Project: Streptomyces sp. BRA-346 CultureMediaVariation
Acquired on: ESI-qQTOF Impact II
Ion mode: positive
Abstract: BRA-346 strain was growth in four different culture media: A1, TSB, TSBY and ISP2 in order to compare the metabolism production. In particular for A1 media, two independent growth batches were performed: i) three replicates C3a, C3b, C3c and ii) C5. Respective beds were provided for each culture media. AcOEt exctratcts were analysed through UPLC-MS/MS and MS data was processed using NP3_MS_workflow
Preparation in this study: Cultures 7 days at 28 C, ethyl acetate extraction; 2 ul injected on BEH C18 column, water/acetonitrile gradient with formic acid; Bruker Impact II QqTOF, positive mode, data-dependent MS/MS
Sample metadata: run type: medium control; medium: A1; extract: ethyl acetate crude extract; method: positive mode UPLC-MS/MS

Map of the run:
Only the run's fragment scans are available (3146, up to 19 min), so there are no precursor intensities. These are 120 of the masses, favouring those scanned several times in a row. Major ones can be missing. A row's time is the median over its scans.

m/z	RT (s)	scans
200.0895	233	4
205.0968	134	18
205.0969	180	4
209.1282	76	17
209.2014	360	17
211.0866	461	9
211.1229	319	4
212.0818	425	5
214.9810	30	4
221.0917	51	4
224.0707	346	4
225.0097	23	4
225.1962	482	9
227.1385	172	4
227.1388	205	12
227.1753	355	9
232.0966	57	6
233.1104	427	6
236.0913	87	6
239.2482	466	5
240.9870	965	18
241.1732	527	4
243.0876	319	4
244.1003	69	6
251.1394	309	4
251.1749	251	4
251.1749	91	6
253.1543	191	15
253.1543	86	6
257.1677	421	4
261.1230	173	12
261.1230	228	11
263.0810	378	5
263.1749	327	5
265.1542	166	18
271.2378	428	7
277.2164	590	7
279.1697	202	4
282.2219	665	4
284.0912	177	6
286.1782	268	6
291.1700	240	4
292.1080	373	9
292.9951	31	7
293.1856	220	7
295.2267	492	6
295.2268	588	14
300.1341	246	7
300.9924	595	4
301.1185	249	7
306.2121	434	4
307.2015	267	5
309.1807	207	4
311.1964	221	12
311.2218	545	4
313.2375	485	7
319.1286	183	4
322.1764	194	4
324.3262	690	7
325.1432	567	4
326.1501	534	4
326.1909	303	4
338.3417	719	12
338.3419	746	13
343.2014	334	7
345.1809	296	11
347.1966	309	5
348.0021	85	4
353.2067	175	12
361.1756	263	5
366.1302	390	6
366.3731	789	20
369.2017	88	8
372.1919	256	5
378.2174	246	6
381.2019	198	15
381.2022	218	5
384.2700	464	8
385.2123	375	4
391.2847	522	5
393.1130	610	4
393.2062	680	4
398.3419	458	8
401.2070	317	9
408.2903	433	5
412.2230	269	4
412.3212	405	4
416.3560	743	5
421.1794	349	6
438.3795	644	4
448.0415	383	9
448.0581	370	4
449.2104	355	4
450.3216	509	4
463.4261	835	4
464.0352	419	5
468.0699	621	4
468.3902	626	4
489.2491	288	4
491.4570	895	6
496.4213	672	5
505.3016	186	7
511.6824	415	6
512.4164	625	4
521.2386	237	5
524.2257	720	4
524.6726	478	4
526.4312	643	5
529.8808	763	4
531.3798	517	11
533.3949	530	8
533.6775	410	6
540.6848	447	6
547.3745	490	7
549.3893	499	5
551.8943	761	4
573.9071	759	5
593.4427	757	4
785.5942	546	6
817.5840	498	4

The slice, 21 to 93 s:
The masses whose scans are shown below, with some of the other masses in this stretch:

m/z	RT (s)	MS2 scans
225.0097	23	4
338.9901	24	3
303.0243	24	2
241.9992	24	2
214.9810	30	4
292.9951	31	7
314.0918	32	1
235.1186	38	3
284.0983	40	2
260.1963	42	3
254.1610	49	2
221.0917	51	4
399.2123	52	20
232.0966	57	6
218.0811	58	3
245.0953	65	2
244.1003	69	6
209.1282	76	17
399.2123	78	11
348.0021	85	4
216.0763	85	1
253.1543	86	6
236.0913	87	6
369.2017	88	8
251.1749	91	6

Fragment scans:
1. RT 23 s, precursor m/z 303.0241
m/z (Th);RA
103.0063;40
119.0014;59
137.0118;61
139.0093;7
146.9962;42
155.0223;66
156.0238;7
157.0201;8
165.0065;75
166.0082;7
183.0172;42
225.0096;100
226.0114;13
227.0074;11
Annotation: Formula candidates: C11H9F2N2O4S+ 0.13.

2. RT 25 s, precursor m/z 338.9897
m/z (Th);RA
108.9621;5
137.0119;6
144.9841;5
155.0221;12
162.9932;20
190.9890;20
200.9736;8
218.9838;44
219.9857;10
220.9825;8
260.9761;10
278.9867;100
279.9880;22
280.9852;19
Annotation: Reads as inorganic or metal-containing ion.

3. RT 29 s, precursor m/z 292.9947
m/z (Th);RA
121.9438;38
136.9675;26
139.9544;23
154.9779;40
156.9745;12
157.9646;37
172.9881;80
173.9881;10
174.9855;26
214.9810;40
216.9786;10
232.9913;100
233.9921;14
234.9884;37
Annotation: Reads as inorganic or metal-containing ion.

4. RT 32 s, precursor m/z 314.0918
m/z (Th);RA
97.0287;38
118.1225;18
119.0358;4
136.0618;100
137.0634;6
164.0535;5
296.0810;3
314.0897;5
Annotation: Likely 5'-Deoxy-5'-(methylsulfinyl)adenosine, C[S+]([O-])CC1OC(n2cnc3c(N)ncnc32)C(O)C1O (C11H15N5O4S, [M+H]+). Class: 5'-deoxyribonucleosides.
Peak formulas, by exact mass: 314.0897 C11H16N5O4S+ (precursor); 164.0535 C9H10NS+; 97.0287 C5H5O2+
Ranked candidates for C11H15N5O4S [M+H]+: 5'-Deoxy-5'-(methylsulfinyl)adenosine, C[S+]([O-])CC1OC(n2cnc3c(N)ncnc32)C(O)C1O: 0.71; not listed: 0.29

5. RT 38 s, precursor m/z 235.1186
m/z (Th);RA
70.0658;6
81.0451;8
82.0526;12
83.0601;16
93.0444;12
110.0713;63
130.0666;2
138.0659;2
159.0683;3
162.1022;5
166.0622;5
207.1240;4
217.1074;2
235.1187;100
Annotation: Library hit: Cyclo(his-pro); C11H14N4O2; [M+H]+; O=C1NC(Cc2cnc[nH]2)C(=O)N2CCCC12. (Carboxylic acids and derivatives).
Peak formulas, by exact mass: 235.1187 C11H15N4O2+ (precursor); 207.1240 C10H15N4O+ (CO lost); 166.0622 C7H8N3O2+ (C4H7N lost); 162.1022 C9H12N3+ (C2H3NO2 lost); 138.0659 C6H8N3O+ (C5H7NO lost); 110.0713 C5H8N3+ histidine immonium; 93.0444 C5H5N2+; 83.0601 C4H7N2+; 81.0451 C4H5N2+; 70.0658 C4H8N+ pyrrolinium (proline/pyrrolidine immonium)

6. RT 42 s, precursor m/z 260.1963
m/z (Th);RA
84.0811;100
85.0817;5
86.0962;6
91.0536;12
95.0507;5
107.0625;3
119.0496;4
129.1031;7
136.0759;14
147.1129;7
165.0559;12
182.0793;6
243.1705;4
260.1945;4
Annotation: Tentatively H-Lys-Leu-OH, CC(C)CC(NC(=O)C(N)CCCCN)C(=O)O or a related isomer (C12H25N3O3, [M+H]+). Class: Carboxylic acids and derivatives.
Peak formulas, by exact mass: 243.1705 C12H23N2O3+ (NH3 lost); 147.1129 C6H15N2O2+; 136.0759 C8H10NO+; 129.1031 C6H13N2O+; 91.0536 C7H7+; 86.0962 C5H12N+; 84.0811 C5H10N+

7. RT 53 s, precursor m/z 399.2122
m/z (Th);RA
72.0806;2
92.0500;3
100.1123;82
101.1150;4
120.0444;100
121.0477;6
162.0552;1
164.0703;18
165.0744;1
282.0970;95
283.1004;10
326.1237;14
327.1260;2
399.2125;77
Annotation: [M+H]+ of C19H30N2O7; best candidate, uncertain: CCN(CC)CCOC(=O)c1ccc(NC2OC(CO)C(O)C(O)C2O)cc1. Class: Benzene and substituted derivatives.
Peak formulas, by exact mass: 399.2125 C19H31N2O7+ (precursor); 326.1237 C15H20NO7+ (C4H11N lost); 282.0970 C13H16NO6+; 164.0703 C9H10NO2+; 120.0444 C7H6NO+; 100.1123 C6H14N+
Ranked candidates for C19H30N2O7 [M+H]+: CCN(CC)CCOC(=O)c1ccc(NC2OC(CO)C(O)C(O)C2O)cc1: 0.68; not listed: 0.32

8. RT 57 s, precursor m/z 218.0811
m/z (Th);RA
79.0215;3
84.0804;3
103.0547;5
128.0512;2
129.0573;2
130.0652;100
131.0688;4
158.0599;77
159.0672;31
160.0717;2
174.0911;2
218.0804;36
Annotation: C12H12NO3+; most likely C12H11NO3 as [M+H]+. No structure assigned.
Peak formulas, by exact mass: 218.0804 C12H12NO3+ (precursor); 158.0599 C10H8NO+ (C2H4O2 lost); 130.0652 C9H8N+ (C3H4O3 lost); 103.0547 C8H7+

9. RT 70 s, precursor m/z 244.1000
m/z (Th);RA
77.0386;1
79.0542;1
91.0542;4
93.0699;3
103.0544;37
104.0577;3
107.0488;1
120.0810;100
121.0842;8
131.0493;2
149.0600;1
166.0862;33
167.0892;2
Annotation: Formula candidates: C11H18NO3S+ 0.86. The first would be C11H17NO3S as [M+H]+. Assuming C11H18NO3S+: fragment formulas: 166.0862 C9H12NO2+, 120.0810 C8H10N+, 103.0544 C8H7+, 91.0542 C7H7+.

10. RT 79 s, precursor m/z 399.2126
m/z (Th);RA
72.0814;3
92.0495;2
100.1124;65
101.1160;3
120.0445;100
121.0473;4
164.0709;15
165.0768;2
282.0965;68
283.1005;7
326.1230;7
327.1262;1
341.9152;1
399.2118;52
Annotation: [M+H]+ of C19H30N2O7; best candidate, uncertain: CCN(CC)CCOC(=O)c1ccc(NC2OC(CO)C(O)C(O)C2O)cc1. Class: Benzene and substituted derivatives.
Peak formulas, by exact mass: 399.2118 C19H31N2O7+ (precursor); 326.1230 C15H20NO7+ (C4H11N lost); 164.0709 C9H10NO2+; 120.0445 C7H6NO+; 100.1124 C6H14N+
Ranked candidates for C19H30N2O7 [M+H]+: CCN(CC)CCOC(=O)c1ccc(NC2OC(CO)C(O)C(O)C2O)cc1: 0.68; not listed: 0.32

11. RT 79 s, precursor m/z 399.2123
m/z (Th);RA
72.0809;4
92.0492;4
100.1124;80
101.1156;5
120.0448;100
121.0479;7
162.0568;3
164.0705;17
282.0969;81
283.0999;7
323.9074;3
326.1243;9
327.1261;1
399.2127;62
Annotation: [M+H]+ of C19H30N2O7; best candidate, uncertain: CCN(CC)CCOC(=O)c1ccc(NC2OC(CO)C(O)C(O)C2O)cc1. Class: Benzene and substituted derivatives.
Peak formulas, by exact mass: 399.2127 C19H31N2O7+ (precursor); 326.1243 C15H20NO7+ (C4H11N lost); 282.0969 C13H16NO6+; 164.0705 C9H10NO2+; 120.0448 C7H6NO+; 100.1124 C6H14N+; 92.0492 C6H6N+
Ranked candidates for C19H30N2O7 [M+H]+: CCN(CC)CCOC(=O)c1ccc(NC2OC(CO)C(O)C(O)C2O)cc1: 0.68; not listed: 0.32

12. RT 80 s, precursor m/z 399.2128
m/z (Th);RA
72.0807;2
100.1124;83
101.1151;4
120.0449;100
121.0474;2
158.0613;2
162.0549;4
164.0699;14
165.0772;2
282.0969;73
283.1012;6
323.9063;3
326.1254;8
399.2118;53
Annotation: [M+H]+ of C19H30N2O7; best candidate, uncertain: CCN(CC)CCOC(=O)c1ccc(NC2OC(CO)C(O)C(O)C2O)cc1. Class: Benzene and substituted derivatives.
Peak formulas, by exact mass: 399.2118 C19H31N2O7+ (precursor); 326.1254 C15H20NO7+ (C4H11N lost); 282.0969 C13H16NO6+; 162.0549 C9H8NO2+; 120.0449 C7H6NO+; 100.1124 C6H14N+
Ranked candidates for C19H30N2O7 [M+H]+: CCN(CC)CCOC(=O)c1ccc(NC2OC(CO)C(O)C(O)C2O)cc1: 0.68; not listed: 0.32

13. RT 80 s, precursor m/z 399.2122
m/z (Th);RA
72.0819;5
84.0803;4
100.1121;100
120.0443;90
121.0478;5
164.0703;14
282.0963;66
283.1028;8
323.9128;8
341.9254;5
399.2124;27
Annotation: [M+H]+ of C19H30N2O7; best candidate, uncertain: CCN(CC)CCOC(=O)c1ccc(NC2OC(CO)C(O)C(O)C2O)cc1. Class: Benzene and substituted derivatives.
Peak formulas, by exact mass: 399.2124 C19H31N2O7+ (precursor); 164.0703 C9H10NO2+; 120.0443 C7H6NO+; 100.1121 C6H14N+; 72.0819 C4H10N+
Ranked candidates for C19H30N2O7 [M+H]+: CCN(CC)CCOC(=O)c1ccc(NC2OC(CO)C(O)C(O)C2O)cc1: 0.68; not listed: 0.32

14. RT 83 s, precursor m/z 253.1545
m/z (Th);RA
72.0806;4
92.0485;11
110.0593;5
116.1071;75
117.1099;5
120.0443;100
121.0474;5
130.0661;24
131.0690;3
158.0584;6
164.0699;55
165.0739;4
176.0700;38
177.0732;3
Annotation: [M+H]+ of C13H20N2O3; best candidate, uncertain: hydroxyprocaine, CCN(CC)CCOC(=O)c1ccc(N)cc1O. Class: Benzene and substituted derivatives. A better scan would help confirm this.
Peak formulas, by exact mass: 130.0661 C9H8N+; 120.0443 C7H6NO+; 116.1071 C6H14NO+; 72.0806 C4H10N+
Ranked candidates for C13H20N2O3 [M+H]+: hydroxyprocaine, CCN(CC)CCOC(=O)c1ccc(N)cc1O: 0.52; 1-(diethylamino)ethyl 4-amino-2-hydroxybenzoate, CCN(CC)C(C)OC(=O)c1ccc(N)cc1O: 0.04; not listed: 0.44

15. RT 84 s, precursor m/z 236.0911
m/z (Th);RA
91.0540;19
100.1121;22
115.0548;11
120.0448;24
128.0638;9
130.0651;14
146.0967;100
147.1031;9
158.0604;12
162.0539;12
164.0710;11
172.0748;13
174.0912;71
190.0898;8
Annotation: C12H14NO4+; most likely C12H13NO4 as [M+H]+. No structure assigned.
Peak formulas, by exact mass: 174.0912 C11H12NO+ (CH2O3 lost); 164.0710 C9H10NO2+ (C3H4O2 lost); 158.0604 C10H8NO+ (C2H6O3 lost); 146.0967 C10H12N+ (C2H2O4 lost); 130.0651 C9H8N+; 120.0448 C7H6NO+; 115.0548 C9H7+; 91.0540 C7H7+

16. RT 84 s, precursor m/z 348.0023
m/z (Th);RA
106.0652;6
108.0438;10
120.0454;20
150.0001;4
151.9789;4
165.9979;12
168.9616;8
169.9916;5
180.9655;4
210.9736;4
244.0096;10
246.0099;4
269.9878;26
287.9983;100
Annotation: By mass alone: 106.0652 C7H8N+. Formula candidates: C11H10NO10S+ 0.23.

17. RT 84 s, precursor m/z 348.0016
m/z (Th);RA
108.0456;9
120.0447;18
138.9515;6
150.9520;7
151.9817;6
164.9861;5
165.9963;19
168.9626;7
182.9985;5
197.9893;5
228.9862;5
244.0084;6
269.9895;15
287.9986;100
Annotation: By mass alone: 108.0456 C6H6NO+. Formula candidates: C11H10NO10S+ 0.31.

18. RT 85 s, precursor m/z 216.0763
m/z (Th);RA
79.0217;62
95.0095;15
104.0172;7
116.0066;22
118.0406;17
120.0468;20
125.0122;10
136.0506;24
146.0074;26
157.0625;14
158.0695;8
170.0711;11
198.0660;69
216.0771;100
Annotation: Best ion formula, uncertain: C11H10N3O2+. The call may need more than this one scan.

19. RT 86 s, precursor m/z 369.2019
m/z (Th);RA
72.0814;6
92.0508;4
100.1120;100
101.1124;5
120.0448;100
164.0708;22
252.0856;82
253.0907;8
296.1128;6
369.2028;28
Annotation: Likely CCN(CC)CCOC(=O)c1ccc(NC2OCC(O)C(O)C2O)cc1 (C18H28N2O6, [M+H]+). Class: Benzene and substituted derivatives.
Peak formulas, by exact mass: 369.2028 C18H29N2O6+ (precursor); 296.1128 C14H18NO6+ (C4H11N lost); 164.0708 C9H10NO2+; 120.0448 C7H6NO+; 100.1120 C6H14N+; 72.0814 C4H10N+
Ranked candidates for C18H28N2O6 [M+H]+: CCN(CC)CCOC(=O)c1ccc(NC2OCC(O)C(O)C2O)cc1: 0.72; not listed: 0.28

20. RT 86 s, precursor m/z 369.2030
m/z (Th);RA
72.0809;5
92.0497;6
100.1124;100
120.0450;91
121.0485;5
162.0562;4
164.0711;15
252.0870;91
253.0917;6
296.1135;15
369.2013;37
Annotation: Likely CCN(CC)CCOC(=O)c1ccc(NC2OCC(O)C(O)C2O)cc1 (C18H28N2O6, [M+H]+). Class: Benzene and substituted derivatives.
Peak formulas, by exact mass: 369.2013 C18H29N2O6+ (precursor); 296.1135 C14H18NO6+ (C4H11N lost); 252.0870 C12H14NO5+; 164.0711 C9H10NO2+; 120.0450 C7H6NO+; 100.1124 C6H14N+; 92.0497 C6H6N+; 72.0809 C4H10N+
Ranked candidates for C18H28N2O6 [M+H]+: CCN(CC)CCOC(=O)c1ccc(NC2OCC(O)C(O)C2O)cc1: 0.72; not listed: 0.28

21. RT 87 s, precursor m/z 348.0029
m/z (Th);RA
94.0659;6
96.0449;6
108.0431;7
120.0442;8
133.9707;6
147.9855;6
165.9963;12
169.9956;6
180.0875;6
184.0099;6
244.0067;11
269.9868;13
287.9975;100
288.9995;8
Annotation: By mass alone: 96.0449 C5H6NO+, 94.0659 C6H8N+.

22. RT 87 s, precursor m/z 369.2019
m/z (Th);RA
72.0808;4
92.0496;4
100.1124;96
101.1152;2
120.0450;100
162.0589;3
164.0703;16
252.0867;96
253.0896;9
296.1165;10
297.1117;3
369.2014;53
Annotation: Likely CCN(CC)CCOC(=O)c1ccc(NC2OCC(O)C(O)C2O)cc1 (C18H28N2O6, [M+H]+). Class: Benzene and substituted derivatives.
Peak formulas, by exact mass: 369.2014 C18H29N2O6+ (precursor); 252.0867 C12H14NO5+; 164.0703 C9H10NO2+; 120.0450 C7H6NO+; 100.1124 C6H14N+; 92.0496 C6H6N+
Ranked candidates for C18H28N2O6 [M+H]+: CCN(CC)CCOC(=O)c1ccc(NC2OCC(O)C(O)C2O)cc1: 0.72; not listed: 0.28

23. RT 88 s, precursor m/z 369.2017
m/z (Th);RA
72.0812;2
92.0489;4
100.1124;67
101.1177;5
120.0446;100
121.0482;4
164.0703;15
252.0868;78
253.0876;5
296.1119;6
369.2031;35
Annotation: Likely CCN(CC)CCOC(=O)c1ccc(NC2OCC(O)C(O)C2O)cc1 (C18H28N2O6, [M+H]+). Class: Benzene and substituted derivatives.
Peak formulas, by exact mass: 369.2031 C18H29N2O6+ (precursor); 252.0868 C12H14NO5+; 164.0703 C9H10NO2+; 120.0446 C7H6NO+; 100.1124 C6H14N+; 92.0489 C6H6N+
Ranked candidates for C18H28N2O6 [M+H]+: CCN(CC)CCOC(=O)c1ccc(NC2OCC(O)C(O)C2O)cc1: 0.72; not listed: 0.28

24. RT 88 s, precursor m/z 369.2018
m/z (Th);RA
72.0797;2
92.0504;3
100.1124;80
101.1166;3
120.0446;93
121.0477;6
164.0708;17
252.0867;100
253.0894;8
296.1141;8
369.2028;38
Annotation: Likely CCN(CC)CCOC(=O)c1ccc(NC2OCC(O)C(O)C2O)cc1 (C18H28N2O6, [M+H]+). Class: Benzene and substituted derivatives.
Peak formulas, by exact mass: 369.2028 C18H29N2O6+ (precursor); 296.1141 C14H18NO6+ (C4H11N lost); 252.0867 C12H14NO5+; 164.0708 C9H10NO2+; 120.0446 C7H6NO+; 100.1124 C6H14N+
Ranked candidates for C18H28N2O6 [M+H]+: CCN(CC)CCOC(=O)c1ccc(NC2OCC(O)C(O)C2O)cc1: 0.72; not listed: 0.28

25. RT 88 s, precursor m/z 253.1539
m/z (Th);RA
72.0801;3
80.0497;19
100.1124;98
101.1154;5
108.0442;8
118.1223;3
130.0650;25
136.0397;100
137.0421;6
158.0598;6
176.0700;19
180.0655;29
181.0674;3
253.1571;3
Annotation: [M+H]+ of C13H20N2O3; best candidate, uncertain: hydroxyprocaine, CCN(CC)CCOC(=O)c1ccc(N)cc1O. Class: Benzene and substituted derivatives.
Peak formulas, by exact mass: 253.1571 C13H21N2O3+ (precursor); 180.0655 C9H10NO3+ (C4H11N lost); 158.0598 C10H8NO+; 136.0397 C7H6NO2+; 130.0650 C9H8N+; 108.0442 C6H6NO+; 100.1124 C6H14N+; 80.0497 C5H6N+
Ranked candidates for C13H20N2O3 [M+H]+: hydroxyprocaine, CCN(CC)CCOC(=O)c1ccc(N)cc1O: 0.57; 1-(diethylamino)ethyl 4-amino-2-hydroxybenzoate, CCN(CC)C(C)OC(=O)c1ccc(N)cc1O: 0.04; not listed: 0.39

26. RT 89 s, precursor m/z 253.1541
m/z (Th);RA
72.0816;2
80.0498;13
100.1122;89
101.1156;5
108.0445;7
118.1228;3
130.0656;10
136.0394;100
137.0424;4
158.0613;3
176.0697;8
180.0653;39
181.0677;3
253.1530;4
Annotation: [M+H]+ of C13H20N2O3; best candidate, uncertain: hydroxyprocaine, CCN(CC)CCOC(=O)c1ccc(N)cc1O. Class: Benzene and substituted derivatives.
Peak formulas, by exact mass: 253.1530 C13H21N2O3+ (precursor); 180.0653 C9H10NO3+ (C4H11N lost); 136.0394 C7H6NO2+; 130.0656 C9H8N+; 108.0445 C6H6NO+; 100.1122 C6H14N+; 80.0498 C5H6N+
Ranked candidates for C13H20N2O3 [M+H]+: hydroxyprocaine, CCN(CC)CCOC(=O)c1ccc(N)cc1O: 0.57; 1-(diethylamino)ethyl 4-amino-2-hydroxybenzoate, CCN(CC)C(C)OC(=O)c1ccc(N)cc1O: 0.04; not listed: 0.39

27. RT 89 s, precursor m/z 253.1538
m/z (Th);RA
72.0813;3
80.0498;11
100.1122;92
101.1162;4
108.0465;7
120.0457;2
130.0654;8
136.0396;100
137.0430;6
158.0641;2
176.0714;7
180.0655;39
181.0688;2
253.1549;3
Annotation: [M+H]+ of C13H20N2O3; best candidate, uncertain: hydroxyprocaine, CCN(CC)CCOC(=O)c1ccc(N)cc1O. Class: Benzene and substituted derivatives.
Peak formulas, by exact mass: 253.1549 C13H21N2O3+ (precursor); 180.0655 C9H10NO3+ (C4H11N lost); 176.0714 C10H10NO2+; 136.0396 C7H6NO2+; 130.0654 C9H8N+; 100.1122 C6H14N+; 80.0498 C5H6N+
Ranked candidates for C13H20N2O3 [M+H]+: hydroxyprocaine, CCN(CC)CCOC(=O)c1ccc(N)cc1O: 0.57; 1-(diethylamino)ethyl 4-amino-2-hydroxybenzoate, CCN(CC)C(C)OC(=O)c1ccc(N)cc1O: 0.04; not listed: 0.39

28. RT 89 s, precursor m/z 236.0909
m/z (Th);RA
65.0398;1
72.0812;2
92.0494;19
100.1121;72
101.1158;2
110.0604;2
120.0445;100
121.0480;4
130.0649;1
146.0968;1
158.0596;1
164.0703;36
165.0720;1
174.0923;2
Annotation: Best ion formula, uncertain: C12H14NO4+.
Peak formulas, by exact mass: 164.0703 C9H10NO2+ (C3H4O2 lost); 120.0445 C7H6NO+; 92.0494 C6H6N+

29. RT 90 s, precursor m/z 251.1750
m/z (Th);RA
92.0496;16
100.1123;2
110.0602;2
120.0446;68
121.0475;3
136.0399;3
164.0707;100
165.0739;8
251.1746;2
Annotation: C14H23N2O2+; most likely C14H22N2O2 as [M+H]+. No structure assigned. Class: Benzene and substituted derivatives.
Peak formulas, by exact mass: 251.1746 C14H23N2O2+ (precursor); 164.0707 C9H10NO2+ (C5H13N lost); 120.0446 C7H6NO+; 92.0496 C6H6N+
Ranked candidates: naepaine, CCCCCNCCOC(=O)c1ccc(N)cc1 as [M+H]+: 0.49; 2-(4-aminobenzoyl)oxyethyl-diethyl-methylazanium, CC[N+](C)(CC)CCOC(=O)c1ccc(N)cc1 as [M]+: 0.12; CC[N+](C)(CC)CCOC(=O)c1cccc(N)c1 as [M]+ (in silico): 0.04; not listed: 0.35

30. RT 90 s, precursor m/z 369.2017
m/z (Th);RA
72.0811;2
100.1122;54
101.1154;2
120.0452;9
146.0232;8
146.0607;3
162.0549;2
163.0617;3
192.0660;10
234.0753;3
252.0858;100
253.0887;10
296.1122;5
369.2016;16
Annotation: Composition C18H29N2O6+; not identified further.

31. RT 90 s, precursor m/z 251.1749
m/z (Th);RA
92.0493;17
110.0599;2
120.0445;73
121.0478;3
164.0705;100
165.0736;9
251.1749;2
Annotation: C14H23N2O2+; most likely C14H22N2O2 as [M+H]+. No structure assigned. Class: Benzene and substituted derivatives.
Peak formulas, by exact mass: 251.1749 C14H23N2O2+ (precursor); 164.0705 C9H10NO2+ (C5H13N lost); 120.0445 C7H6NO+; 92.0493 C6H6N+
Ranked candidates: naepaine, CCCCCNCCOC(=O)c1ccc(N)cc1 as [M+H]+: 0.49; 2-(4-aminobenzoyl)oxyethyl-diethyl-methylazanium, CC[N+](C)(CC)CCOC(=O)c1ccc(N)cc1 as [M]+: 0.12; CC[N+](C)(CC)CCOC(=O)c1cccc(N)c1 as [M]+ (in silico): 0.04; not listed: 0.35

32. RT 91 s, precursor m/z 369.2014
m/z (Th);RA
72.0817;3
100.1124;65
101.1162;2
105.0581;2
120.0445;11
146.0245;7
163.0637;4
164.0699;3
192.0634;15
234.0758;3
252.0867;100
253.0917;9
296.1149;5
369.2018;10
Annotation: Likely CCN(CC)CCOC(=O)c1ccc(NC2OCC(O)C(O)C2O)cc1 (C18H28N2O6, [M+H]+). Class: Benzene and substituted derivatives.
Peak formulas, by exact mass: 369.2018 C18H29N2O6+ (precursor); 296.1149 C14H18NO6+ (C4H11N lost); 252.0867 C12H14NO5+; 120.0445 C7H6NO+; 100.1124 C6H14N+
Ranked candidates for C18H28N2O6 [M+H]+: CCN(CC)CCOC(=O)c1ccc(NC2OCC(O)C(O)C2O)cc1: 0.70; not listed: 0.30

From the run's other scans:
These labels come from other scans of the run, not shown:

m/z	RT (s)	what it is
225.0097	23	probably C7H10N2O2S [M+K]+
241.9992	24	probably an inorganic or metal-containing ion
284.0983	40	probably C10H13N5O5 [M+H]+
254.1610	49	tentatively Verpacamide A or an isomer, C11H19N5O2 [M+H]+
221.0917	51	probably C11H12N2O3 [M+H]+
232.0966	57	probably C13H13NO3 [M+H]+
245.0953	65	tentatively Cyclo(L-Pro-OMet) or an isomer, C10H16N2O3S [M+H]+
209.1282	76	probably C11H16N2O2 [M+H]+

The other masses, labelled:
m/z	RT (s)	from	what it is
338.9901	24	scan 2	probably an inorganic or metal-containing ion
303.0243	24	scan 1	no label
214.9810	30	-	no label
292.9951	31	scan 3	probably an inorganic or metal-containing ion
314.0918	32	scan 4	likely 5'-Deoxy-5'-(methylsulfinyl)adenosine, C11H15N5O4S [M+H]+
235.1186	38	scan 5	putatively Cyclo(his-pro), C11H14N4O2 [M+H]+
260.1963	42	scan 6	tentatively H-Lys-Leu-OH or an isomer, C12H25N3O3 [M+H]+
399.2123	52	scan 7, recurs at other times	tentatively CCN(CC)CCOC(=O)c1ccc(NC2OC(CO)C(O)C(O)C2O)cc1, C19H30N2O7 [M+H]+ (perhaps background, or a peak's tail)
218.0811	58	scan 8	probably C12H11NO3 [M+H]+
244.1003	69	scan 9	no label
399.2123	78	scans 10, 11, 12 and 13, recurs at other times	tentatively CCN(CC)CCOC(=O)c1ccc(NC2OC(CO)C(O)C(O)C2O)cc1, C19H30N2O7 [M+H]+ (perhaps background, or a peak's tail)
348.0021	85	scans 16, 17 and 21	no label
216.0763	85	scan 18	tentatively C11H10N3O2+
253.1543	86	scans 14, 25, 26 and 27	tentatively hydroxyprocaine, C13H20N2O3 [M+H]+
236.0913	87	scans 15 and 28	probably C12H13NO4 [M+H]+
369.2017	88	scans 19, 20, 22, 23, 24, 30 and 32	likely CCN(CC)CCOC(=O)c1ccc(NC2OCC(O)C(O)C2O)cc1, C18H28N2O6 [M+H]+
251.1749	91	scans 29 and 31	probably C14H22N2O2 [M+H]+